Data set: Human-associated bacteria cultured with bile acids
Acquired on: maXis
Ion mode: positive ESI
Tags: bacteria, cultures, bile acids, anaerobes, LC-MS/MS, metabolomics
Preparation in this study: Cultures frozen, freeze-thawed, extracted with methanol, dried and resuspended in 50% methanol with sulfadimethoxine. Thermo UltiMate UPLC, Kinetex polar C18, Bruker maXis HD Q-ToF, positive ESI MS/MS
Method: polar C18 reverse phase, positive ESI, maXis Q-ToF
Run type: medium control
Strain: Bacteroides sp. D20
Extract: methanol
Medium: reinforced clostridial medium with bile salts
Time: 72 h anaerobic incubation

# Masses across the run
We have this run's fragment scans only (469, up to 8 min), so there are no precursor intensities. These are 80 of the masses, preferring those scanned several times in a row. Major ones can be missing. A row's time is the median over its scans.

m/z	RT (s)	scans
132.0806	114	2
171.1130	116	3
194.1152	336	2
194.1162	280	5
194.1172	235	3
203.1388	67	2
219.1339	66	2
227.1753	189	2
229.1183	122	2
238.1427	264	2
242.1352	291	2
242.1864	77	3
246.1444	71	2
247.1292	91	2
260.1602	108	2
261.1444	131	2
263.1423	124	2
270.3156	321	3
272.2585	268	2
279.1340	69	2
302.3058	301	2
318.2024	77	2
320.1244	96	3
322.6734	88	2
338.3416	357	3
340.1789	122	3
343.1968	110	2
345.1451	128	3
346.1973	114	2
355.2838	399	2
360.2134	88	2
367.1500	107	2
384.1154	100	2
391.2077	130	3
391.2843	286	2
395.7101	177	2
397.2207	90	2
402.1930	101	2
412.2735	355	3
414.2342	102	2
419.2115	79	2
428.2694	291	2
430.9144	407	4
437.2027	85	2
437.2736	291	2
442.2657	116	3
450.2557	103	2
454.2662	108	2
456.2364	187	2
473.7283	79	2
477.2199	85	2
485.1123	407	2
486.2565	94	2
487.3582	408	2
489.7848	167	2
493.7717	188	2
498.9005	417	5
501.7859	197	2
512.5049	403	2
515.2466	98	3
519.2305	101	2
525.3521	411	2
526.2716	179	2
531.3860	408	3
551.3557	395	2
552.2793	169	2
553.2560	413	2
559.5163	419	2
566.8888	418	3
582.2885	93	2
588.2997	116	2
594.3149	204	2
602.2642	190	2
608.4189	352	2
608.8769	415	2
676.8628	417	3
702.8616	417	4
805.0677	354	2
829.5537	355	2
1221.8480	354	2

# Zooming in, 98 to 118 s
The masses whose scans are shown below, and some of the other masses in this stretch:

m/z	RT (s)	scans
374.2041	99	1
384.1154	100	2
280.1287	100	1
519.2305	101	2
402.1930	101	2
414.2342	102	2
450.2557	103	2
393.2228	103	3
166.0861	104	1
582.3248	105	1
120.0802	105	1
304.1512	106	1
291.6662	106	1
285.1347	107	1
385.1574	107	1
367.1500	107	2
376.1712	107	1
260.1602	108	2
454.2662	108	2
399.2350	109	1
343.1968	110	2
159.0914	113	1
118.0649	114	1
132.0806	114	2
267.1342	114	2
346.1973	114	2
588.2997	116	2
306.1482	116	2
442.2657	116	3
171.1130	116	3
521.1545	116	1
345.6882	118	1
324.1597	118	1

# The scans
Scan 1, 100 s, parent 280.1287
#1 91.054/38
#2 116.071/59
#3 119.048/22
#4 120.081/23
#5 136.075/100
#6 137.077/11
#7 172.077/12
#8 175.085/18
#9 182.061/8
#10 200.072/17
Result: [M+H]+ of C13H17N3O4; a weak lead is asparaginyl-phenylalanine, NC(=O)CC(N)C(=O)NC(Cc1ccccc1)C(=O)O or something close to it.
Peak formulas, by exact mass:
136.075 C8H10NO+ loss of C5H8N2O3
120.081 C8H10N+ loss of C5H8N2O4
119.048 C8H7O+ loss of C5H11N3O3
116.071 C5H10NO2+ loss of C8H8N2O2
91.054 C7H7+ loss of C6H11N3O4

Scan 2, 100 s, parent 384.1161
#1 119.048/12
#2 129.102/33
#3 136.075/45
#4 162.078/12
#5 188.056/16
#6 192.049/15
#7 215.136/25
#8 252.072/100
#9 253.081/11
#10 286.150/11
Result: Likely S-N6-succinyladenosine, O=C(O)CC(Nc1ncnc2c1ncn2C1OC(CO)C(O)C1O)C(=O)O (C14H17N5O8, [M+H]+). Class: Purine nucleosides.
Peak formulas, by exact mass:
253.081 C11H13N2O5+ loss of C3H5N3O3
252.072 C9H10N5O4+ (*n1cnc2c(NC(CC(=O)O)C(=O)O)ncnc21)
192.049 C6H10NO6+ loss of C8H8N4O2
162.078 C7H8N5+
136.075 C8H10NO+
129.102 C6H13N2O+
119.048 C8H7O+
Structure candidates for C14H17N5O8 [M+H]+, most likely first:
0.78 S-N6-succinyladenosine, O=C(O)CC(Nc1ncnc2c1ncn2C1OC(CO)C(O)C1O)C(=O)O
0.22 none of these

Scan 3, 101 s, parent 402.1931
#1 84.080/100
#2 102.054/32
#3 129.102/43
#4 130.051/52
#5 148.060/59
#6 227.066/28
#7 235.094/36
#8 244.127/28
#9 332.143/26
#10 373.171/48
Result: Fragments with one fitting formula: 130.051 C5H8NO3+, 129.102 C6H13N2O+, 102.054 C4H8NO2+, 84.080 C5H10N+.

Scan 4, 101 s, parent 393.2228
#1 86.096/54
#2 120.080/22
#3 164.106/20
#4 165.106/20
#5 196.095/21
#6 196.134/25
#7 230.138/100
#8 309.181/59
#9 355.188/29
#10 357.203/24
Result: Tentative composition C17H33N2O8+.
Peak formulas, by exact mass:
357.203 C17H29N2O6+ loss of 2 H2O
309.181 C16H25N2O4+
230.138 C11H20NO4+ loss of C6H13NO4
196.134 C11H18NO2+ loss of C6H15NO6
120.080 C8H10N+
86.096 C5H12N+

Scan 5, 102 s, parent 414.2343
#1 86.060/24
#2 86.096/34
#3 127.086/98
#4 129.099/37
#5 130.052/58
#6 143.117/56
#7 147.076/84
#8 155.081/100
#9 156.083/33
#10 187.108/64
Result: Tentative composition C18H32N5O6+.
Peak formulas, by exact mass:
187.108 C8H15N2O3+
155.081 C7H11N2O2+
147.076 C5H11N2O3+
130.052 C8H6N2+•
127.086 C6H11N2O+
86.096 C5H12N+
86.060 C4H8NO+
Structure candidates for C18H31N5O6 [M+H]+, most likely first:
0.32 CC(C)CC(NC(=O)CNC(=O)C1CCCN1)C(=O)NC(CCC(N)=O)C(=O)O
0.68 none of these

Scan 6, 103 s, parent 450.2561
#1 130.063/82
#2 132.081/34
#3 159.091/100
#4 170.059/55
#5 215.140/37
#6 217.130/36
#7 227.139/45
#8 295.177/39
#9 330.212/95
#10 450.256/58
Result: Fragments with one fitting formula: 159.091 C10H11N2+, 132.081 C9H10N+.

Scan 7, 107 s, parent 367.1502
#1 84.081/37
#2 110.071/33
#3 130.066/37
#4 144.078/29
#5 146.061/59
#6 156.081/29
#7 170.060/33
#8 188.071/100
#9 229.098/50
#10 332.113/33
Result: Tentatively 1-beta-D-Glucopyranosyl-L-tryptophan, NC(Cc1cn(C2OC(CO)C(O)C(O)C2O)c2ccccc12)C(=O)O (C17H22N2O7, [M+H]+).
Peak formulas, by exact mass:
332.113 C17H18NO6+ loss of H2O + NH3
229.098 C13H13N2O2+ loss of C4H10O5
188.071 C11H10NO2+ loss of C6H13NO5
170.060 C11H8NO+ loss of C6H15NO6
156.081 C11H10N+
84.081 C5H10N+
Structure candidates for C17H22N2O7 [M+H]+, most likely first:
0.67 1-beta-D-Glucopyranosyl-L-tryptophan, NC(Cc1cn(C2OC(CO)C(O)C(O)C2O)c2ccccc12)C(=O)O
0.09 Tryptophan 2-C-mannoside, NC(Cc1c(C2OC(CO)C(O)C(O)C2O)[nH]c2ccccc12)C(=O)O
0.24 none of these

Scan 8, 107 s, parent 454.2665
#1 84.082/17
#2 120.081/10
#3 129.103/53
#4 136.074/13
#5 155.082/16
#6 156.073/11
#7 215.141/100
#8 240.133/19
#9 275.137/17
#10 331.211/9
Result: Likely formula C21H35N5O6 ([M+H]+, ion C21H36N5O6+). This scan alone may not settle the call.
Peak formulas, by exact mass:
240.133 C11H18N3O3+
215.141 C13H17N3+•
155.082 C7H11N2O2+
136.074 C6H8N4+•
129.103 C6H13N2O+
120.081 C8H10N+
84.082 C5H10N+
Structure candidates for C21H35N5O6 [M+H]+, most likely first:
0.18 CC(C)C(NC(=O)C1CCCN1C(=O)C(CCCCN)NC(=O)C1CCC(=O)N1)C(=O)O (in silico)
0.82 none of these

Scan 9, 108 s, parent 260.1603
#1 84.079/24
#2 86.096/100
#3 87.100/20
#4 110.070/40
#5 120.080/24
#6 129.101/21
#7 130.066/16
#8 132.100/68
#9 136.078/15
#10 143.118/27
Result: Likely formula C11H21N3O4 ([M+H]+, ion C11H22N3O4+).

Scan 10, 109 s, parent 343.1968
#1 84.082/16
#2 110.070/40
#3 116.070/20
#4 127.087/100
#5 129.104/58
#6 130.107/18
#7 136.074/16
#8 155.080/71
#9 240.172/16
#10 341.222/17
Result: Tentative composition C15H27N4O5+. This scan alone may not settle the call.

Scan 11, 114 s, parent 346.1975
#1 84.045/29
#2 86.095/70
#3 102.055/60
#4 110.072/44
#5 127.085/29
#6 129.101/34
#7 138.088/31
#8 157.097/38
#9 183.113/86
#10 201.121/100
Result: Likely formula C15H27N3O6 ([M+H]+, ion C15H28N3O6+).
Peak formulas, by exact mass:
183.113 C9H15N2O2+ loss of C6H13NO4
157.097 C7H13N2O2+ loss of C8H15NO4
138.088 C3H12N3O3+
129.101 C6H13N2O+
102.055 C4H8NO2+
86.095 C5H12N+
84.045 C4H6NO+
Structure candidates for C15H27N3O6 [M+H]+, most likely first:
0.10 Glu-Val-Val, CC(C)C(NC(=O)C(NC(=O)C(N)CCC(=O)O)C(C)C)C(=O)O
0.90 none of these

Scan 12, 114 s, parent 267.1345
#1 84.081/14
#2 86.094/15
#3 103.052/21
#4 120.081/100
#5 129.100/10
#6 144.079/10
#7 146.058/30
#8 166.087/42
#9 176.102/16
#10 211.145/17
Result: Tentative composition C13H19N2O4+.
Peak formulas, by exact mass:
211.145 C11H19N2O2+ loss of C2O2
166.087 C9H12NO2+ loss of C4H7NO2
120.081 C8H10N+ loss of C5H9NO4
84.081 C5H10N+ loss of C8H9NO4

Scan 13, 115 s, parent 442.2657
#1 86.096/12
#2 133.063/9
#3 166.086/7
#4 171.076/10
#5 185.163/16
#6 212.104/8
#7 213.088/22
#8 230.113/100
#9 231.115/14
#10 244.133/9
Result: Tentative composition C20H36N5O6+.
Peak formulas, by exact mass:
230.113 C9H16N3O4+
213.088 C9H13N2O4+
212.104 C9H14N3O3+
171.076 C7H11N2O3+
166.086 C9H12NO2+
86.096 C5H12N+

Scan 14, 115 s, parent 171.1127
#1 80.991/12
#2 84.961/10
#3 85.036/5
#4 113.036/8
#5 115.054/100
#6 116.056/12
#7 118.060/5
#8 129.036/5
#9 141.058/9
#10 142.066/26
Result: Tentative composition C8H15N2O2+. Much of the strong signal is not assigned to this ion.

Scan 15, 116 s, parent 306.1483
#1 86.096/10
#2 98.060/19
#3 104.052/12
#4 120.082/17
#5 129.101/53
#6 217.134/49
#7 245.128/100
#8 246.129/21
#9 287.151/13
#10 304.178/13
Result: Tentative composition C12H24N3O4S+. This scan alone may not settle the call.

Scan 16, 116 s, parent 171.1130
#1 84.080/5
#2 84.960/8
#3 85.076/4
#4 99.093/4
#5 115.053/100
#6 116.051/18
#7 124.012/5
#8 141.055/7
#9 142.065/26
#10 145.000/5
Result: Tentative composition C8H15N2O2+. Much of the strong signal is not assigned to this ion.

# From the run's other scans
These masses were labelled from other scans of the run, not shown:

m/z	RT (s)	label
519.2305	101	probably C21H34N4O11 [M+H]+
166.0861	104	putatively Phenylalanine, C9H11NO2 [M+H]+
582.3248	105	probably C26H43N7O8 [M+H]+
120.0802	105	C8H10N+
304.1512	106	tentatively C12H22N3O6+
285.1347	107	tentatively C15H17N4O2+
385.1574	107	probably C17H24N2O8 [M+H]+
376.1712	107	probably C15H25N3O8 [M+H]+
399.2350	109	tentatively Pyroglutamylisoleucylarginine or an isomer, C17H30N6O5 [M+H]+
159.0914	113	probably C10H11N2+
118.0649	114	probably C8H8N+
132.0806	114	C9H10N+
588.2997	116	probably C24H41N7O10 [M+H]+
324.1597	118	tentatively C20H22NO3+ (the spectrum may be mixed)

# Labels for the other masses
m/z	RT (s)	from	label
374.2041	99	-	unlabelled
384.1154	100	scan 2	likely S-N6-succinyladenosine, C14H17N5O8 [M+H]+
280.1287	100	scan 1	tentatively asparaginyl-phenylalanine or an isomer, C13H17N3O4 [M+H]+
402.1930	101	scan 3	unlabelled
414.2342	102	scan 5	tentatively C18H32N5O6+
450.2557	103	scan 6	unlabelled
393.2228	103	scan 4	tentatively C17H33N2O8+
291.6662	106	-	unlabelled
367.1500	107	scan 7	tentatively 1-beta-D-Glucopyranosyl-L-tryptophan, C17H22N2O7 [M+H]+
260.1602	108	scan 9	probably C11H21N3O4 [M+H]+
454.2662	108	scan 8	probably C21H35N5O6 [M+H]+
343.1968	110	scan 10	tentatively C15H27N4O5+
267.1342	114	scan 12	tentatively C13H19N2O4+
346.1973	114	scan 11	probably C15H27N3O6 [M+H]+
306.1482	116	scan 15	tentatively C12H24N3O4S+
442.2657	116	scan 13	tentatively C20H36N5O6+
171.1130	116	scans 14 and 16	tentatively C8H15N2O2+ (the spectrum may be mixed)
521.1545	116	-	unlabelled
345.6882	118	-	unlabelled